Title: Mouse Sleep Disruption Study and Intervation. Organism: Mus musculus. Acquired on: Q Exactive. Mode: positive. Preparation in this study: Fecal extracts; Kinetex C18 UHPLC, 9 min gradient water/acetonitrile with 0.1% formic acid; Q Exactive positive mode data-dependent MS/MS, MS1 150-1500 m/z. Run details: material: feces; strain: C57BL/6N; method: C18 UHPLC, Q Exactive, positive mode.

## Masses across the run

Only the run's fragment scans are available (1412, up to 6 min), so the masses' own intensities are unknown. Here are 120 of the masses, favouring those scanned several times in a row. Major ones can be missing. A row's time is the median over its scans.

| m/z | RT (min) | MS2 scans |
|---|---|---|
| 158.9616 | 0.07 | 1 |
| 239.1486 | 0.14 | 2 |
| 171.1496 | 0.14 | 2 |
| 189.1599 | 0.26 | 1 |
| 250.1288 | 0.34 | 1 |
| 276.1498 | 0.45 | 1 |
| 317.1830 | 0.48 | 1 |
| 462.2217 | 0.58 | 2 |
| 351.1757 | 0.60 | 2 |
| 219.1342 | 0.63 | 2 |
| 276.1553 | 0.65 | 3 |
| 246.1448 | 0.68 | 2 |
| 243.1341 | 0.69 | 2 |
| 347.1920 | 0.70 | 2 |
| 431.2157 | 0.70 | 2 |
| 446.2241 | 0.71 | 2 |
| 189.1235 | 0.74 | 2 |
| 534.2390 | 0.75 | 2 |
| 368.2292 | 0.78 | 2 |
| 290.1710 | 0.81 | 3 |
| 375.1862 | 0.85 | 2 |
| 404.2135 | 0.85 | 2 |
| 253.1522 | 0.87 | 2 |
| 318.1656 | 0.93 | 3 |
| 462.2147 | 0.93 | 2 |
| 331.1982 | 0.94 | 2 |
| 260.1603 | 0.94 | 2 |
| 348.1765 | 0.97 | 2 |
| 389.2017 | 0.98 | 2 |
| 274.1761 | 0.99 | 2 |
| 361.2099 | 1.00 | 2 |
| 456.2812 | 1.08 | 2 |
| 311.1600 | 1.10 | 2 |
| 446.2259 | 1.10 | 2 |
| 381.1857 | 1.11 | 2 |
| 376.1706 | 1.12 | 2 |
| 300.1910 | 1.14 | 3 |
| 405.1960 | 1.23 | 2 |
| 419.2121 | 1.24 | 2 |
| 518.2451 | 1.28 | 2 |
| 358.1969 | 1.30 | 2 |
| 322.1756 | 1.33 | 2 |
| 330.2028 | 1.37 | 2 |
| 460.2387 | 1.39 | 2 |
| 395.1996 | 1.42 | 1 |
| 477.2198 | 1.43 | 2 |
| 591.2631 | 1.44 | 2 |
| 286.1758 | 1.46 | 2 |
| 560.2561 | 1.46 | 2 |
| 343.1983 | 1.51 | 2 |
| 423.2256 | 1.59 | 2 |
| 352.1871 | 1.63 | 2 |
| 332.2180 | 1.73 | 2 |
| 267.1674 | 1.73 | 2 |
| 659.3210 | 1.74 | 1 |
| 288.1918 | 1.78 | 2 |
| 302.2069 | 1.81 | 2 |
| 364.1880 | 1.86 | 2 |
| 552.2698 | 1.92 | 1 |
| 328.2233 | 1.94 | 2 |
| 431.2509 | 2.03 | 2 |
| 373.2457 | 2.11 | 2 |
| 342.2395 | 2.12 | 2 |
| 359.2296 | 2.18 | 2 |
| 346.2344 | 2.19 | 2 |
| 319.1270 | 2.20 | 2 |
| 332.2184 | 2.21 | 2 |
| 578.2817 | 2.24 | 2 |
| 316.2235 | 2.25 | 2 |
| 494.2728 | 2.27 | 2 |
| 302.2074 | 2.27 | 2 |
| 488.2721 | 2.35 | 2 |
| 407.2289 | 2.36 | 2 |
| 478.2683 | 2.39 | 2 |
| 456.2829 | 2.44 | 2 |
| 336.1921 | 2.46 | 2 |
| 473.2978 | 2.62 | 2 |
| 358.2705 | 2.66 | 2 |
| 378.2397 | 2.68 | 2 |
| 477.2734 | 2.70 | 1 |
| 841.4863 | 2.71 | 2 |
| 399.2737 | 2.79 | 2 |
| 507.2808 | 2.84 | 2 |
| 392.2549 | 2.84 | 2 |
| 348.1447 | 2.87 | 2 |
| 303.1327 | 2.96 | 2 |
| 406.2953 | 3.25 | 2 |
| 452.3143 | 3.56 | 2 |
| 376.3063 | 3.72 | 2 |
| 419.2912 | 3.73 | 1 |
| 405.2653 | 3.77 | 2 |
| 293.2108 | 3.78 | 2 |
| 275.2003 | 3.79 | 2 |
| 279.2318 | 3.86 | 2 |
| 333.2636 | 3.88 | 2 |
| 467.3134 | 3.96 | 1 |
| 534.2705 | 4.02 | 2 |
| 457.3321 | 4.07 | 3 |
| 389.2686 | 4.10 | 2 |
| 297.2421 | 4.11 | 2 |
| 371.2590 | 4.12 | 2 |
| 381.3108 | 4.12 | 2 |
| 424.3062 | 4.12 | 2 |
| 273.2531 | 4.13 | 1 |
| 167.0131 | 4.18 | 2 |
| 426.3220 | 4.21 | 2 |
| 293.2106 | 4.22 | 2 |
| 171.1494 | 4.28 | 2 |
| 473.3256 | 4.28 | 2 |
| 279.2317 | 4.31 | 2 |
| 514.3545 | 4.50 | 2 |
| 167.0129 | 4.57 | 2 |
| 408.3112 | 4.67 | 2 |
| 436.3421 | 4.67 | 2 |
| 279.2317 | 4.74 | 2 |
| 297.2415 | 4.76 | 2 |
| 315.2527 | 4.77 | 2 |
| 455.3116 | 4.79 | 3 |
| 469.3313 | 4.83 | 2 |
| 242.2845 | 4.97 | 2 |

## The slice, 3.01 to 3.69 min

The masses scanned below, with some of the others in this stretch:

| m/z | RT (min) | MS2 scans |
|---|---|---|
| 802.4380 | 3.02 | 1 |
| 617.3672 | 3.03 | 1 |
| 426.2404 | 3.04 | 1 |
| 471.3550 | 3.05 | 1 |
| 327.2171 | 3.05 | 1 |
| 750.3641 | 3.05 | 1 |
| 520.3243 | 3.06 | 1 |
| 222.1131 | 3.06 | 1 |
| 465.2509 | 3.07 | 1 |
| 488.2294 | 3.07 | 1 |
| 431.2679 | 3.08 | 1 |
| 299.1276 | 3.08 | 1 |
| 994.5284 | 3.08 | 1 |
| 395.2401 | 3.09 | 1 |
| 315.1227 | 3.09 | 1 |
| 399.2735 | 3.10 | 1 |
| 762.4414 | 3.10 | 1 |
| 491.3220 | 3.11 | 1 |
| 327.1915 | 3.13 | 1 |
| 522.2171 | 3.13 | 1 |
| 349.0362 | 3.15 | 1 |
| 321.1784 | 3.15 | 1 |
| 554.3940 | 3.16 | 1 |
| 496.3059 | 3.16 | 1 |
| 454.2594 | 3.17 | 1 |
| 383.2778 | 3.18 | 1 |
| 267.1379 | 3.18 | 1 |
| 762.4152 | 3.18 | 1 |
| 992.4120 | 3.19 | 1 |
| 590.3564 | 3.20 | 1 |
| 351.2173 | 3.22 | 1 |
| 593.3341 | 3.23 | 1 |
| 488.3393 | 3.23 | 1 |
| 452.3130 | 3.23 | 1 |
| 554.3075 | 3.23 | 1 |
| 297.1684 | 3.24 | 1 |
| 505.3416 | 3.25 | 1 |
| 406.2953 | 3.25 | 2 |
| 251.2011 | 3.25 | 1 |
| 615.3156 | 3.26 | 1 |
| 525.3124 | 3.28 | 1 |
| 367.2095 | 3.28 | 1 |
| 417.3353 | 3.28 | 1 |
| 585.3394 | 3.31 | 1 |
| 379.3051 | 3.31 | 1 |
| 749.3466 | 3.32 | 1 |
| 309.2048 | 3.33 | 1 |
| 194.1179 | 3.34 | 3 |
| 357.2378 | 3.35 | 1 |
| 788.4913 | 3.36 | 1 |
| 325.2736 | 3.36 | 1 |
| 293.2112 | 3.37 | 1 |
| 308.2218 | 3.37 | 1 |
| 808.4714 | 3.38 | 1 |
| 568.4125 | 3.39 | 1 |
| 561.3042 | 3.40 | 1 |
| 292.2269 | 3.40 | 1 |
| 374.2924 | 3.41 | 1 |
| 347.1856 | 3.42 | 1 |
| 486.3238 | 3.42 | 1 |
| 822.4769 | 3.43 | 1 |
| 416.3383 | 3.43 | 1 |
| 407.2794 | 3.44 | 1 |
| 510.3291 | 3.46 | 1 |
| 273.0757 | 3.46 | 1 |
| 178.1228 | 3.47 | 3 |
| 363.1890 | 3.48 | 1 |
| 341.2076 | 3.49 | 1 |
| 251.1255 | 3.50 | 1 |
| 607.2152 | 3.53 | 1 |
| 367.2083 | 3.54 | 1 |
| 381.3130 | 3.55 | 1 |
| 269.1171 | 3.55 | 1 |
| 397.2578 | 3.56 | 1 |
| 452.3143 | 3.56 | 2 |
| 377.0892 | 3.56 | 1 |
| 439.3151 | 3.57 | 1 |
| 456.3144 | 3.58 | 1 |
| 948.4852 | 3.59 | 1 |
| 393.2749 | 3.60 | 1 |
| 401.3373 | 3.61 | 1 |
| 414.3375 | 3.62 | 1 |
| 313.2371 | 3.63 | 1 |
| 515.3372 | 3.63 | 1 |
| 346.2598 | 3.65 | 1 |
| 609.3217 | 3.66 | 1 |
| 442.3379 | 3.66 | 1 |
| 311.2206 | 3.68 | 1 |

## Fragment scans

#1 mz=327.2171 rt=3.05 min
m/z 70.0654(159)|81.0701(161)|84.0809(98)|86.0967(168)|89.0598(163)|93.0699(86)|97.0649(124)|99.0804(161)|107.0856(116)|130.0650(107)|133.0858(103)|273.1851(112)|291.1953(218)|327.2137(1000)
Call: Losses from the precursor: 2 H2O to 291.1953, 3 H2O to 273.1851. By mass alone: 130.0650 C9H8N+, 107.0856 C8H11+, 93.0699 C7H9+, 89.0598 C4H9O2+, 86.0967 C5H12N+, 84.0809 C5H10N+, 81.0701 C6H9+, 70.0654 C4H8N+.

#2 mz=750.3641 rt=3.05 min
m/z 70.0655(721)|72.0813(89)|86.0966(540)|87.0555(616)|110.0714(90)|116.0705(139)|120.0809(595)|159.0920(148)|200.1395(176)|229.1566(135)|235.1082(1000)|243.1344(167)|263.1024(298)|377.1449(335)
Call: By mass alone: 116.0705 C5H10NO2+, 87.0555 C3H7N2O+, 86.0966 C5H12N+, 72.0813 C4H10N+, 70.0655 C4H8N+.

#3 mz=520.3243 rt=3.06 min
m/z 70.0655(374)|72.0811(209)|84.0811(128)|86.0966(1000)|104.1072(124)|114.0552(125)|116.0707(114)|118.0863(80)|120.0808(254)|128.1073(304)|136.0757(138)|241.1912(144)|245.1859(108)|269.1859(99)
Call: By mass alone: 118.0863 C5H12NO2+, 116.0707 C5H10NO2+, 114.0552 C5H8NO2+, 104.1072 C5H14NO+, 86.0966 C5H12N+, 84.0811 C5H10N+, 72.0811 C4H10N+, 70.0655 C4H8N+.

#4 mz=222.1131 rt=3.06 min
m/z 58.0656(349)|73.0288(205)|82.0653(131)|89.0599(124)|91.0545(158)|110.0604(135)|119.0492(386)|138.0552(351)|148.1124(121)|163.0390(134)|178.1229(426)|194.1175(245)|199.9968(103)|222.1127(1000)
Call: Best ion formula, uncertain: C12H16NO3+.
Assigned peaks: 222.1127: C12H16NO3+ (precursor) | 194.1175: C11H16NO2+ (loss of CO) | 178.1229: C11H16NO+ (loss of CO2) | 163.0390: C9H7O3+ (loss of C3H9N) | 148.1124: C10H14N+ (loss of C2H2O3) | 138.0552: C7H8NO2+ (loss of C5H8O) | 119.0492: C8H7O+ (loss of C4H9NO2) | 110.0604: C6H8NO+ (loss of C6H8O2) | 91.0545: C7H7+ (loss of C5H9NO3) | 82.0653: C5H8N+ (loss of C7H8O3) | 73.0288: C3H5O2+ (loss of C9H11NO) | 58.0656: C3H8N+ (loss of C9H8O3)

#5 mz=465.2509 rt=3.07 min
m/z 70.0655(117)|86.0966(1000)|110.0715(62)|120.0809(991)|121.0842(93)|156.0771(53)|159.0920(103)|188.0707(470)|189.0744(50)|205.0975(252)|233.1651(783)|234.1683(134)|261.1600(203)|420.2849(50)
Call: C26H33N4O4+; most likely C26H32N4O4 as [M+H]+. No structure assigned.
Assigned peaks: 261.1600: C15H21N2O2+ | 233.1651: C14H21N2O+ | 205.0975: C11H13N2O2+ | 188.0707: C11H10NO2+ | 159.0920: C10H11N2+ | 156.0771: C6H10N3O2+ | 110.0715: C5H8N3+ | 86.0966: C5H12N+ | 70.0655: C4H8N+

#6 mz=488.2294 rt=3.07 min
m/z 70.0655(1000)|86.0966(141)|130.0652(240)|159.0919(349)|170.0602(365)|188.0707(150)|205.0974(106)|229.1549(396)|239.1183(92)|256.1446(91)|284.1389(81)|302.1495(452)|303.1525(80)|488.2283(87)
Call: [M+H]+ of C27H29N5O4; probably NC(Cc1c[nH]c2ccccc12)C(=O)N1CCCC1C(=O)NC(Cc1c[nH]c2ccccc12)C(=O)O or a near isomer.
Assigned peaks: 488.2283: C27H30N5O4+ (precursor) | 302.1495: C16H20N3O3+ (loss of C11H10N2O) | 284.1389: C16H18N3O2+ | 256.1446: C15H18N3O+ | 239.1183: C15H15N2O+ | 229.1549: C11H21N2O3+ | 205.0974: C11H13N2O2+ | 188.0707: C11H10NO2+ | 170.0602: C11H8NO+ | 159.0919: C10H11N2+ | 130.0652: C9H8N+ | 86.0966: C5H12N+ | 70.0655: C4H8N+

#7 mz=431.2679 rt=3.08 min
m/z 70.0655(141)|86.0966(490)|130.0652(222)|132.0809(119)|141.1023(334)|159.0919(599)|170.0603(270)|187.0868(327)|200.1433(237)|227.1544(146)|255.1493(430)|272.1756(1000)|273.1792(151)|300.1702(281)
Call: [M+H]+ of C23H34N4O4; a weak lead is CCC(C)C(NC(=O)C(N)Cc1c[nH]c2ccccc12)C(=O)NC(CC(C)C)C(=O)O or something close to it.
Assigned peaks: 300.1702: C17H22N3O2+ (loss of C6H13NO2) | 272.1756: C16H22N3O+ (loss of C7H13NO3) | 255.1493: C16H19N2O+ (loss of C7H16N2O3) | 227.1544: C15H19N2+ | 200.1433: C14H18N+ | 187.0868: C11H11N2O+ | 170.0603: C11H8NO+ | 159.0919: C10H11N2+ | 141.1023: C7H13N2O+ | 132.0809: C9H10N+ | 130.0652: C9H8N+ | 86.0966: C5H12N+ | 70.0655: C4H8N+
Ranked candidates for C23H34N4O4 [M+H]+: CCC(C)C(NC(=O)C(N)Cc1c[nH]c2ccccc12)C(=O)NC(CC(C)C)C(=O)O, p=13% | CCC(C)C(NC(=O)C(CC(C)C)NC(=O)C(N)Cc1c[nH]c2ccccc12)C(=O)O, p=11% | CCC(C)C(NC(=O)C(NC(=O)C(N)Cc1c[nH]c2ccccc12)C(C)CC)C(=O)O, p=9% | CC(C)CC(NC(=O)C(CC(C)C)NC(=O)C(N)Cc1c[nH]c2ccccc12)C(=O)O, p=9% | something else, p=58%

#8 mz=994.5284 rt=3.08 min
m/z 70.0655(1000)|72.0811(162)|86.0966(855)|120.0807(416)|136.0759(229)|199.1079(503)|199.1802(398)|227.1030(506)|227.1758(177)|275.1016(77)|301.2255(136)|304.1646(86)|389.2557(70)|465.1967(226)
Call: Best ion formula, uncertain: C46H73N11NaO12+. Another ion of the same compound would help confirm this.
Assigned peaks: 199.1802: C11H23N2O+ | 199.1079: C9H15N2O3+ | 136.0759: C8H10NO+ | 86.0966: C5H12N+ | 72.0811: C4H10N+ | 70.0655: C4H8N+

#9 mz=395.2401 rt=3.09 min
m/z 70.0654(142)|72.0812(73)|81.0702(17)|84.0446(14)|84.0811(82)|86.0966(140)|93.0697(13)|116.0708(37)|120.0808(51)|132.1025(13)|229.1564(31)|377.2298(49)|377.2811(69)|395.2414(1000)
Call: Losses from the precursor: H2O to 377.2298. By mass alone: 132.1025 C6H14NO2+, 116.0708 C5H10NO2+, 93.0697 C7H9+, 86.0966 C5H12N+, 84.0811 C5H10N+, 84.0446 C4H6NO+, 81.0702 C6H9+, 72.0812 C4H10N+, 70.0654 C4H8N+.

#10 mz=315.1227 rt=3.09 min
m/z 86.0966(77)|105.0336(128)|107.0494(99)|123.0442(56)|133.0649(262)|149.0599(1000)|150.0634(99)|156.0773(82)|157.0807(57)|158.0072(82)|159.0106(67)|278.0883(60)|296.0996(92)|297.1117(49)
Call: C18H19O5+; most likely C18H18O5 as [M+H]+. No structure assigned.
Assigned peaks: 297.1117: C18H17O4+ (loss of H2O) | 149.0599: C9H9O2+ (loss of C9H10O3) | 133.0649: C9H9O+ (loss of C9H10O4) | 123.0442: C7H7O2+ (loss of C11H12O3) | 107.0494: C7H7O+ | 105.0336: C7H5O+
Ranked candidates for C18H18O5 [M+H]+: 4-Hydroxyenterolactone, O=C1OCC(Cc2cccc(O)c2)C1Cc1ccc(O)c(O)c1, p=7% | 4'-Hydroxyenterolactone, O=C1OCC(Cc2ccc(O)c(O)c2)C1Cc1cccc(O)c1, p=5% | 5-Hydroxyenterolactone, O=C1OCC(Cc2cccc(O)c2)C1Cc1cc(O)cc(O)c1, p=4% | 6'-Hydroxyenterolactone, O=C1OCC(Cc2cc(O)ccc2O)C1Cc1cccc(O)c1, p=3% | something else, p=81%

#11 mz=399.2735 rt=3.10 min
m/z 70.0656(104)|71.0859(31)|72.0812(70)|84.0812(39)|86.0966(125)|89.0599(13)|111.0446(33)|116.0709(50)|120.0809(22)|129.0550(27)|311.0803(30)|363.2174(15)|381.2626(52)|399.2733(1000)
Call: Losses from the precursor: H2O to 381.2626. By mass alone: 116.0709 C5H10NO2+, 89.0599 C4H9O2+, 86.0966 C5H12N+, 84.0812 C5H10N+, 72.0812 C4H10N+, 71.0859 C5H11+, 70.0656 C4H8N+.

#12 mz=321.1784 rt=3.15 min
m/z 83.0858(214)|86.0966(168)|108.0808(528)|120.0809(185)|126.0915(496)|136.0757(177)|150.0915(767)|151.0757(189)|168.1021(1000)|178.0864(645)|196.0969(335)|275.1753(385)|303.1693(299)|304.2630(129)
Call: C17H25N2O4+; most likely C17H24N2O4 as [M+H]+. No structure assigned.
Assigned peaks: 303.1693: C17H23N2O3+ (loss of H2O) | 275.1753: C16H23N2O2+ (loss of CH2O2) | 196.0969: C10H14NO3+ (loss of C7H11NO) | 178.0864: C10H12NO2+ (loss of C7H13NO2) | 168.1021: C9H14NO2+ (loss of C8H11NO2) | 151.0757: C9H11O2+ (loss of C8H14N2O2) | 150.0915: C9H12NO+ (loss of C8H13NO3) | 136.0757: C8H10NO+ (loss of C9H15NO3) | 126.0915: C7H12NO+ (loss of C10H13NO3) | 108.0808: C7H10N+ | 86.0966: C5H12N+ | 83.0858: C6H11+

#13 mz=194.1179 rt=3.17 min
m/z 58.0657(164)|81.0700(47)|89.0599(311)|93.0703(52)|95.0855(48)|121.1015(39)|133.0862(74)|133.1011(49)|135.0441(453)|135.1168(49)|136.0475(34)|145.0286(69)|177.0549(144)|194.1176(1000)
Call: Ion formula C11H16NO2+; adduct and structure open.
Assigned peaks: 194.1176: C11H16NO2+ (precursor) | 135.1168: C10H15+ (loss of CHNO2) | 135.0441: C8H7O2+ (loss of C3H9N) | 133.1011: C10H13+ (loss of CH3NO2) | 121.1015: C9H13+ (loss of C2H3NO2) | 95.0855: C7H11+ (loss of C4H5NO2) | 93.0703: C7H9+ (loss of C4H7NO2) | 81.0700: C6H9+ (loss of C5H7NO2) | 58.0657: C3H8N+ (loss of C8H8O2)
Ranked candidates for C11H16NO2 [M]+: (4-carboxyphenyl)methyl-trimethylazanium, C[N+](C)(C)Cc1ccc(C(=O)O)cc1, p=15% | something else, p=85%

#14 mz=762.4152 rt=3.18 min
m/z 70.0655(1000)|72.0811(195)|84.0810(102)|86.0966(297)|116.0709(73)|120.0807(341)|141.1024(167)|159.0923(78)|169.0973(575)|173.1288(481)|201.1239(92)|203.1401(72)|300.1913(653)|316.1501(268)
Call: By mass alone: 116.0709 C5H10NO2+, 86.0966 C5H12N+, 84.0810 C5H10N+, 72.0811 C4H10N+, 70.0655 C4H8N+.

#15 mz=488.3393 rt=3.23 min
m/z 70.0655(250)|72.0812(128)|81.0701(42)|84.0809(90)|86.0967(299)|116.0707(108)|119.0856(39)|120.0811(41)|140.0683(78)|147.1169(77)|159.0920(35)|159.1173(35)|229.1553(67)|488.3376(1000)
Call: By mass alone: 159.1173 C12H15+, 147.1169 C11H15+, 119.0856 C9H11+, 116.0707 C5H10NO2+, 86.0967 C5H12N+, 84.0809 C5H10N+, 81.0701 C6H9+, 72.0812 C4H10N+, 70.0655 C4H8N+.

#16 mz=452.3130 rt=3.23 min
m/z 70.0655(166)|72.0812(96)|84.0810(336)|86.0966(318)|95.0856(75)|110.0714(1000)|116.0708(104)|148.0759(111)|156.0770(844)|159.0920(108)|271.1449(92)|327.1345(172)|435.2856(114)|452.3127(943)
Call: C24H42N3O5+; most likely C24H41N3O5 as [M+H]+. No structure assigned.
Assigned peaks: 452.3127: C24H42N3O5+ (precursor) | 435.2856: C24H39N2O5+ (loss of NH3) | 159.0920: C10H11N2+ | 156.0770: C6H10N3O2+ | 148.0759: C9H10NO+ | 116.0708: C5H10NO2+ | 110.0714: C5H8N3+ | 95.0856: C7H11+ | 86.0966: C5H12N+ | 84.0810: C5H10N+ | 72.0812: C4H10N+ | 70.0655: C4H8N+
Ranked candidates for C24H41N3O5 [M+H]+: O=C(O)CCCCCCCCCCCCCCCCC(=O)NC(Cc1cnc[nH]1)C(=O)O (in silico), p=7% | O=C(CCCCCCCC1OC1CCCCCCCCO)NC(Cc1cnc[nH]1)C(=O)O (in silico), p=5% | something else, p=88%

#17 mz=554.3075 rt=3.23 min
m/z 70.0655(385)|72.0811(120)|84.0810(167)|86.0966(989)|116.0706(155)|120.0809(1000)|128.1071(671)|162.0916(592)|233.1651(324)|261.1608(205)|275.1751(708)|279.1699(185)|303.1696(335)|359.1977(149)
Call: By mass alone: 116.0706 C5H10NO2+, 86.0966 C5H12N+, 84.0810 C5H10N+, 72.0811 C4H10N+, 70.0655 C4H8N+.

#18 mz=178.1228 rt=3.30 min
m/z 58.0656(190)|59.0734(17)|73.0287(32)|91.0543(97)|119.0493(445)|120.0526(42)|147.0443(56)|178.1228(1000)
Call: Ion formula C11H16NO+; adduct and structure open. Class: Benzene and substituted derivatives.
Assigned peaks: 178.1228: C11H16NO+ (precursor) | 119.0493: C8H7O+ (loss of C3H9N) | 91.0543: C7H7+ (loss of C4H9NO) | 58.0656: C3H8N+ (loss of C8H8O)
Ranked candidates for C11H16NO [M]+: (3-formylphenyl)methyl-trimethylazanium, C[N+](C)(C)Cc1cccc(C=O)c1, p=34% | (2-formylphenyl)methyl-trimethylazanium, C[N+](C)(C)Cc1ccccc1C=O, p=27% | trimethyl(phenacyl)azanium, C[N+](C)(C)CC(=O)c1ccccc1, p=16% | (4-formylphenyl)methyl-trimethylazanium, C[N+](C)(C)Cc1ccc(C=O)cc1, p=4% | something else, p=19%

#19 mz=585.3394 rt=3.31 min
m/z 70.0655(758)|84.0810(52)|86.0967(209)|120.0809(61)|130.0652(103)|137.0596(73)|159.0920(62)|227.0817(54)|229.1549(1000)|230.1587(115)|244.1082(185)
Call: By mass alone: 130.0652 C9H8N+, 86.0967 C5H12N+, 84.0810 C5H10N+, 70.0655 C4H8N+.

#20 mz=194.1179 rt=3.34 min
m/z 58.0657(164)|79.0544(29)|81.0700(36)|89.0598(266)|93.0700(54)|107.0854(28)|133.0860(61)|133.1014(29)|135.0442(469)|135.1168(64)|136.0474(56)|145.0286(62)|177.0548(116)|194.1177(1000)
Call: Ion formula C11H16NO2+; adduct and structure open.
Assigned peaks: 194.1177: C11H16NO2+ (precursor) | 135.1168: C10H15+ (loss of CHNO2) | 135.0442: C8H7O2+ (loss of C3H9N) | 133.1014: C10H13+ (loss of CH3NO2) | 107.0854: C8H11+ (loss of C3H5NO2) | 93.0700: C7H9+ (loss of C4H7NO2) | 81.0700: C6H9+ (loss of C5H7NO2) | 79.0544: C6H7+ (loss of C5H9NO2) | 58.0657: C3H8N+ (loss of C8H8O2)
Ranked candidates for C11H16NO2 [M]+: (4-carboxyphenyl)methyl-trimethylazanium, C[N+](C)(C)Cc1ccc(C(=O)O)cc1, p=15% | something else, p=85%

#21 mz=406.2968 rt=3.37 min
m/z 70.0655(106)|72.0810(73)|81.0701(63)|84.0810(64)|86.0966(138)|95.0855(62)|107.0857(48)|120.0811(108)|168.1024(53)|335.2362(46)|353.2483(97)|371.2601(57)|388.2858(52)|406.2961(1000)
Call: Best ion formula, uncertain: C24H40NO4+. Another ion of the same compound would help confirm this.
Assigned peaks: 406.2961: C24H40NO4+ (precursor) | 388.2858: C24H38NO3+ (loss of H2O) | 371.2601: C24H35O3+ (loss of H2O + NH3) | 353.2483: C24H33O2+ (loss of 2 H2O + NH3) | 335.2362: C24H31O+ | 168.1024: C9H14NO2+ | 107.0857: C8H11+ | 95.0855: C7H11+ | 81.0701: C6H9+

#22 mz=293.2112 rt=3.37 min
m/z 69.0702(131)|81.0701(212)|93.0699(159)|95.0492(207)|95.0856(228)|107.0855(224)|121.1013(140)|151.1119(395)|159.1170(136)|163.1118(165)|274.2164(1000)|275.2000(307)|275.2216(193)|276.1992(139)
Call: Ion formula C18H29O3+; adduct and structure open.
Assigned peaks: 275.2000: C18H27O2+ (loss of H2O) | 163.1118: C11H15O+ (loss of C7H14O2) | 159.1170: C12H15+ (loss of C6H14O3) | 151.1119: C10H15O+ (loss of C8H14O2) | 121.1013: C9H13+ (loss of C9H16O3) | 107.0855: C8H11+ (loss of C10H18O3) | 95.0856: C7H11+ (loss of C11H18O3) | 95.0492: C6H7O+ (loss of C12H22O2) | 93.0699: C7H9+ | 81.0701: C6H9+ | 69.0702: C5H9+

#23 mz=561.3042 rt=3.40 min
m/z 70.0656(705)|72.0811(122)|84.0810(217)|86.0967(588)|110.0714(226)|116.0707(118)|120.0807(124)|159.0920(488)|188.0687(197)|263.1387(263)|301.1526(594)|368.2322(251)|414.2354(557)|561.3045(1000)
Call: Best ion formula, uncertain: C30H42N4NaO5+.
Assigned peaks: 561.3045: C30H42N4NaO5+ (precursor) | 414.2354: C21H33N3NaO4+ (loss of C9H9NO) | 188.0687: C9H11NNaO2+ | 159.0920: C10H11N2+ | 116.0707: C5H10NO2+ | 110.0714: C5H8N3+ | 86.0967: C5H12N+ | 84.0810: C5H10N+ | 72.0811: C4H10N+ | 70.0656: C4H8N+

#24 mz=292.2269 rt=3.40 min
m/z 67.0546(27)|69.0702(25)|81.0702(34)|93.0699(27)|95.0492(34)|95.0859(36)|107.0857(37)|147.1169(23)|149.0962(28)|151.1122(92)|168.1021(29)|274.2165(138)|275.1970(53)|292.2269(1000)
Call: Ion formula C18H30NO2+; adduct and structure open.
Assigned peaks: 292.2269: C18H30NO2+ (precursor) | 274.2165: C18H28NO+ (loss of H2O) | 168.1021: C9H14NO2+ (loss of C9H16) | 151.1122: C10H15O+ (loss of C8H15NO) | 149.0962: C10H13O+ (loss of C8H17NO) | 147.1169: C11H15+ (loss of C7H15NO2) | 107.0857: C8H11+ (loss of C10H19NO2) | 95.0859: C7H11+ (loss of C11H19NO2) | 95.0492: C6H7O+ (loss of C12H23NO) | 93.0699: C7H9+ (loss of C11H21NO2) | 81.0702: C6H9+ | 69.0702: C5H9+ | 67.0546: C5H7+

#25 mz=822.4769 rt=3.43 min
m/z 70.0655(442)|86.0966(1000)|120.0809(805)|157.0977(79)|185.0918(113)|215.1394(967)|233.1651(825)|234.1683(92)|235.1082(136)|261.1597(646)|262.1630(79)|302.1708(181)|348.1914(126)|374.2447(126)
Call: C43H64N7O9+; most likely C43H63N7O9 as [M+H]+. No structure assigned.
Assigned peaks: 374.2447: C21H32N3O3+ | 261.1597: C15H21N2O2+ | 235.1082: C12H15N2O3+ | 233.1651: C14H21N2O+ | 215.1394: C10H19N2O3+ | 185.0918: C8H13N2O3+ | 157.0977: C7H13N2O2+ | 86.0966: C5H12N+ | 70.0655: C4H8N+

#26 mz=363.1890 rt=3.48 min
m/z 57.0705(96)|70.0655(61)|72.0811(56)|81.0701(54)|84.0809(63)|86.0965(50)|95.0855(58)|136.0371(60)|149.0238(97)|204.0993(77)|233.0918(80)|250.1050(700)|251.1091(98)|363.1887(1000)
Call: C17H28N2NaO5+; most likely C17H28N2O5 as [M+Na]+. No structure assigned. Class: Carboxylic acids and derivatives.
Assigned peaks: 363.1887: C17H28N2NaO5+ (precursor) | 250.1050: C11H17NNaO4+ (loss of C6H11NO) | 204.0993: C10H15NNaO2+ (loss of C7H13NO3) | 149.0238: C8H5O3+ | 136.0371: C5H7NNaO2+ | 95.0855: C7H11+ | 86.0965: C5H12N+ | 84.0809: C5H10N+ | 81.0701: C6H9+ | 72.0811: C4H10N+ | 70.0655: C4H8N+ | 57.0705: C4H9+

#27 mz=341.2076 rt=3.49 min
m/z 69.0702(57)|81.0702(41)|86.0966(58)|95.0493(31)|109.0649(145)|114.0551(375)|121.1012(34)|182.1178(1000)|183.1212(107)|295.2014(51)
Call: Comes out with scan 26, and the two masses fit one molecule, C17H28N2O5, as [M+Na]+ there and [M+H]+ here. Without that clue: Best ion formula, uncertain: C20H30NaO3+. Another ion of the same compound would help confirm this. Much of the strong signal is not assigned to this ion.

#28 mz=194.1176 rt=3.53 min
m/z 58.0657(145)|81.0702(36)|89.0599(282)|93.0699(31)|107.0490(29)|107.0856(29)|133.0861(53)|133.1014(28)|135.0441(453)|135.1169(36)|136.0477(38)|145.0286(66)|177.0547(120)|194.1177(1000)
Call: Ion formula C11H16NO2+; adduct and structure open.
Assigned peaks: 194.1177: C11H16NO2+ (precursor) | 135.1169: C10H15+ (loss of CHNO2) | 135.0441: C8H7O2+ (loss of C3H9N) | 133.1014: C10H13+ (loss of CH3NO2) | 107.0856: C8H11+ (loss of C3H5NO2) | 107.0490: C7H7O+ (loss of C4H9NO) | 93.0699: C7H9+ (loss of C4H7NO2) | 81.0702: C6H9+ (loss of C5H7NO2) | 58.0657: C3H8N+ (loss of C8H8O2)
Ranked candidates for C11H16NO2 [M]+: (4-carboxyphenyl)methyl-trimethylazanium, C[N+](C)(C)Cc1ccc(C(=O)O)cc1, p=15% | something else, p=85%

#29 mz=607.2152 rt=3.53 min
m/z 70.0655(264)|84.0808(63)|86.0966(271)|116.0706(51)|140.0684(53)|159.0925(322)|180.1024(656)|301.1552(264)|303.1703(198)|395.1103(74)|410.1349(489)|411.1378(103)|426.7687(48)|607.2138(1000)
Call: By mass alone: 116.0706 C5H10NO2+, 86.0966 C5H12N+, 84.0808 C5H10N+, 70.0655 C4H8N+.

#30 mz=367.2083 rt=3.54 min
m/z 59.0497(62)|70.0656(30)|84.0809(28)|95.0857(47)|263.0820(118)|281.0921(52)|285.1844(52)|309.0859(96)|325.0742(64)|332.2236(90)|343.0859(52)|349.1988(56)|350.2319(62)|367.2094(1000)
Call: Losses from the precursor: H2O to 349.1988. By mass alone: 95.0857 C7H11+, 84.0809 C5H10N+, 70.0656 C4H8N+, 59.0497 C3H7O+.

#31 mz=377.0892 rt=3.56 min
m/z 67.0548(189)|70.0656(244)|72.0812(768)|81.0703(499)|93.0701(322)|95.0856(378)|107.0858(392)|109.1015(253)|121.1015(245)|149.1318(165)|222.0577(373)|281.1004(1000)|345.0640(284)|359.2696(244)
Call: C14H18N4NaO5S+; most likely C14H18N4O5S as [M+Na]+. No structure assigned. Another ion of the same compound would help confirm this.
Assigned peaks: 345.0640: C13H14N4NaO4S+ (loss of CH4O) | 281.1004: C13H14N4NaO2+ (loss of CH4O3S) | 149.1318: C11H17+ | 121.1015: C9H13+ | 109.1015: C8H13+ | 107.0858: C8H11+ | 95.0856: C7H11+ | 93.0701: C7H9+ | 81.0703: C6H9+ | 72.0812: C4H10N+ | 70.0656: C4H8N+ | 67.0548: C5H7+

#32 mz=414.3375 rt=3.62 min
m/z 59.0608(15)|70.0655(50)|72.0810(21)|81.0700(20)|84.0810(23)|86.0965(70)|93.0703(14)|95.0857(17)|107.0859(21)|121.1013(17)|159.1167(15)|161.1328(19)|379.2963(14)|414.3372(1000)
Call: Ion formula C27H44NO2+; adduct and structure open. Class: Steroids and steroid derivatives.
Assigned peaks: 414.3372: C27H44NO2+ (precursor) | 161.1328: C12H17+ | 159.1167: C12H15+ | 121.1013: C9H13+ | 107.0859: C8H11+ | 95.0857: C7H11+ | 93.0703: C7H9+ | 86.0965: C5H12N+ | 84.0810: C5H10N+ | 81.0700: C6H9+ | 72.0810: C4H10N+ | 70.0655: C4H8N+
Ranked candidates for C27H43NO2 [M+H]+: Solasodine, CC1CCC2(NC1)OC1CC3C4CC=C5CC(O)CCC5(C)C4CCC3(C)C1C2C, p=25% | Petiline, CC1CCC(C(C)C2CCC3C4CC(=O)C5CC(O)CCC5(C)C4CCC23C)=NC1, p=3% | something else, p=72%

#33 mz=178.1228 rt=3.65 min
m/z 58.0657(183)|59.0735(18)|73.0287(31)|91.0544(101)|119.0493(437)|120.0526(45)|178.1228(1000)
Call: Ion formula C11H16NO+; adduct and structure open. Class: Benzene and substituted derivatives.
Assigned peaks: 178.1228: C11H16NO+ (precursor) | 119.0493: C8H7O+ (loss of C3H9N) | 91.0544: C7H7+ (loss of C4H9NO) | 58.0657: C3H8N+ (loss of C8H8O)
Ranked candidates for C11H16NO [M]+: (3-formylphenyl)methyl-trimethylazanium, C[N+](C)(C)Cc1cccc(C=O)c1, p=34% | (2-formylphenyl)methyl-trimethylazanium, C[N+](C)(C)Cc1ccccc1C=O, p=27% | trimethyl(phenacyl)azanium, C[N+](C)(C)CC(=O)c1ccccc1, p=16% | (4-formylphenyl)methyl-trimethylazanium, C[N+](C)(C)Cc1ccc(C=O)cc1, p=4% | something else, p=19%

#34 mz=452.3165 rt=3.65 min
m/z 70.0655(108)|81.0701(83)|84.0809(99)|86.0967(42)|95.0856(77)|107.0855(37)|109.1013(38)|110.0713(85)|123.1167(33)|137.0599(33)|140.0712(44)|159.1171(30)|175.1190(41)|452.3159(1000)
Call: Best ion formula, uncertain: C29H42NO3+.
Assigned peaks: 452.3159: C29H42NO3+ (precursor) | 159.1171: C12H15+ | 140.0712: C7H10NO2+ | 137.0599: C8H9O2+ | 123.1167: C9H15+ | 109.1013: C8H13+ | 107.0855: C8H11+ | 95.0856: C7H11+ | 86.0967: C5H12N+ | 84.0809: C5H10N+ | 81.0701: C6H9+ | 70.0655: C4H8N+

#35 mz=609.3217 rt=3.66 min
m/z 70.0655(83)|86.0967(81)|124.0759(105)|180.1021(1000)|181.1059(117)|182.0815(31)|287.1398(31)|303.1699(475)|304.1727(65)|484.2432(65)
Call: By mass alone: 86.0967 C5H12N+, 70.0655 C4H8N+.

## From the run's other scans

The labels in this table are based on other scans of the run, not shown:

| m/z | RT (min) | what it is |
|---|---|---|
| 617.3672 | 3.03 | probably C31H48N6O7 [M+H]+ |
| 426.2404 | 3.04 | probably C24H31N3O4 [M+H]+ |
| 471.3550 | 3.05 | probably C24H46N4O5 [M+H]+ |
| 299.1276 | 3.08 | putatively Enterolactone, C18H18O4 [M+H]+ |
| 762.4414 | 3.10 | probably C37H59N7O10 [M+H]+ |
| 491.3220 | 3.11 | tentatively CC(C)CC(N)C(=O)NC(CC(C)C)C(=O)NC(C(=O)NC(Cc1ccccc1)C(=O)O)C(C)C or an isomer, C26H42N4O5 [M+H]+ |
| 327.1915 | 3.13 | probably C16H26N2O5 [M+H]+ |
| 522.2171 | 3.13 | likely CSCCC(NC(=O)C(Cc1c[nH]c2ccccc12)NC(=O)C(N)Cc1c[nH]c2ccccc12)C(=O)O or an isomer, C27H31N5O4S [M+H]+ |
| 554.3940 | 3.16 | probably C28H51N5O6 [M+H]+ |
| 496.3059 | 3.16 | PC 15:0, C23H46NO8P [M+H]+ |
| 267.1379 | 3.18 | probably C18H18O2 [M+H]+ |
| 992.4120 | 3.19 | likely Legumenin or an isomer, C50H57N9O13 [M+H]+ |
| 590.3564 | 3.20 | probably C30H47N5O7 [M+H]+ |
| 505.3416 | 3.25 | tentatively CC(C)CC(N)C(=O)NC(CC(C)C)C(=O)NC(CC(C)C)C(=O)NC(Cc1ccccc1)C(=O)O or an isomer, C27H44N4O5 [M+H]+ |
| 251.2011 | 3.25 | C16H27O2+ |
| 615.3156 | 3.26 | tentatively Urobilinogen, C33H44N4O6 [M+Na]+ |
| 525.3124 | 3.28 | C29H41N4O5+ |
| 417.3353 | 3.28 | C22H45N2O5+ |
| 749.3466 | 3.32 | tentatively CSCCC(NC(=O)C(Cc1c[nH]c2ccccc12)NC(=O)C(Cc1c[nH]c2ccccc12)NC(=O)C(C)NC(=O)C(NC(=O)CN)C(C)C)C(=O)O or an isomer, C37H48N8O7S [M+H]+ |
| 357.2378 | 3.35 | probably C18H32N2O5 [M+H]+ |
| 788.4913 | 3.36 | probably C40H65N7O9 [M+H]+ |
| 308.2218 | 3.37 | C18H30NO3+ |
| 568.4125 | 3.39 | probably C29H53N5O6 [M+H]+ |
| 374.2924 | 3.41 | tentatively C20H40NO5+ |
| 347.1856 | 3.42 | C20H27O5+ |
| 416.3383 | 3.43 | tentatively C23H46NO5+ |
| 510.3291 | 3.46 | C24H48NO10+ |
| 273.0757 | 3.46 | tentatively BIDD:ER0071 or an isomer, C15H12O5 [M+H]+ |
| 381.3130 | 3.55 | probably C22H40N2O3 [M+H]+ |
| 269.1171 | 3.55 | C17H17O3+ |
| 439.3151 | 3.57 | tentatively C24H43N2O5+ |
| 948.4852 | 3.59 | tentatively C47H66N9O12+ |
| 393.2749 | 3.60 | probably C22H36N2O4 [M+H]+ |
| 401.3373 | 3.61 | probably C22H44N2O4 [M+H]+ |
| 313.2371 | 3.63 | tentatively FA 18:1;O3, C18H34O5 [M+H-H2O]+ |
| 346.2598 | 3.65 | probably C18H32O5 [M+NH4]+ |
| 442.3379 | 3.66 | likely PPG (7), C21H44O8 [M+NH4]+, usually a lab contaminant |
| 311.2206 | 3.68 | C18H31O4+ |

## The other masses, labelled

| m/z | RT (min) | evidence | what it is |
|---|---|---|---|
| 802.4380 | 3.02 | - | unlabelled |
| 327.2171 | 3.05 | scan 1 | unlabelled |
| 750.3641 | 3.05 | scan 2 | unlabelled |
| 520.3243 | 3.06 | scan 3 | unlabelled |
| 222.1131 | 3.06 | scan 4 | tentatively C12H16NO3+ |
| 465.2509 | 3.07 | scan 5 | probably C26H32N4O4 [M+H]+ |
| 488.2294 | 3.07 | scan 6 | likely NC(Cc1c[nH]c2ccccc12)C(=O)N1CCCC1C(=O)NC(Cc1c[nH]c2ccccc12)C(=O)O or an isomer, C27H29N5O4 [M+H]+ |
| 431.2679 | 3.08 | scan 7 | tentatively CCC(C)C(NC(=O)C(N)Cc1c[nH]c2ccccc12)C(=O)NC(CC(C)C)C(=O)O or an isomer, C23H34N4O4 [M+H]+ |
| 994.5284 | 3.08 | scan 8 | tentatively C46H73N11NaO12+ |
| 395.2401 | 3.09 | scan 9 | unlabelled |
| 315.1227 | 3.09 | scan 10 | probably C18H18O5 [M+H]+ |
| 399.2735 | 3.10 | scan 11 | unlabelled |
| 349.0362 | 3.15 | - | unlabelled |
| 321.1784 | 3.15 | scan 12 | probably C17H24N2O4 [M+H]+ |
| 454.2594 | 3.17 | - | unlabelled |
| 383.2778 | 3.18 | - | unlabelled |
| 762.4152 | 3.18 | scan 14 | unlabelled |
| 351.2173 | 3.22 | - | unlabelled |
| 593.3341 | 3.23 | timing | probably [M+H]+ of the molecule that gives 615.3156 (tentatively Urobilinogen) |
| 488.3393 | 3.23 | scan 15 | unlabelled |
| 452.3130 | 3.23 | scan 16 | probably C24H41N3O5 [M+H]+ |
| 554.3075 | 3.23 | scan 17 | unlabelled |
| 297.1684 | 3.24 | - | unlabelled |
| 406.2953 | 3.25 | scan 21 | tentatively C24H40NO4+ |
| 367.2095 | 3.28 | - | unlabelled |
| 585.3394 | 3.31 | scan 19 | unlabelled |
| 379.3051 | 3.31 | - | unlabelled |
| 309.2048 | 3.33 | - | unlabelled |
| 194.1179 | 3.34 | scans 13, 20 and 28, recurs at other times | C11H16NO2+ (perhaps background, or a peak's tail) |
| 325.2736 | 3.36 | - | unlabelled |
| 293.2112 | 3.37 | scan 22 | C18H29O3+ |
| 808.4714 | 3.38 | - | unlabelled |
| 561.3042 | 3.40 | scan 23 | tentatively C30H42N4NaO5+ |
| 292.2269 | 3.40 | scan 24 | C18H30NO2+ |
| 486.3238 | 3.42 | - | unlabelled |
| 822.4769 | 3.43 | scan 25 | probably C43H63N7O9 [M+H]+ |
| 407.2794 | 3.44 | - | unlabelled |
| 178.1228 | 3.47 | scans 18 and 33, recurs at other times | C11H16NO+ (perhaps background, or a peak's tail) |
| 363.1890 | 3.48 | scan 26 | probably C17H28N2O5 [M+Na]+ |
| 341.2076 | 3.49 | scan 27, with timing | tentatively C20H30NaO3+ (the spectrum may be mixed), though it may just be [M+H]+ of the molecule that gives 363.1890 (C17H28N2O5) |
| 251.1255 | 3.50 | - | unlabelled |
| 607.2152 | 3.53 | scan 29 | unlabelled |
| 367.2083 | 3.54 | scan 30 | unlabelled |
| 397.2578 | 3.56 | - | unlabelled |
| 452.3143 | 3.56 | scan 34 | tentatively C29H42NO3+ |
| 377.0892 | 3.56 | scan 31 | probably C14H18N4O5S [M+Na]+ |
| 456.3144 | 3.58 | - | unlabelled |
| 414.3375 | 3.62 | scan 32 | C27H44NO2+ |
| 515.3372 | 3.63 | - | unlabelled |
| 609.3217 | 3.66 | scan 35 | unlabelled |

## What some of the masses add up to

- At 3.26 min, 2 masses probably come from one molecule, tentatively Urobilinogen (C33H44N4O6): 615.3156 [M+Na]+ and 593.3341 [M+H]+.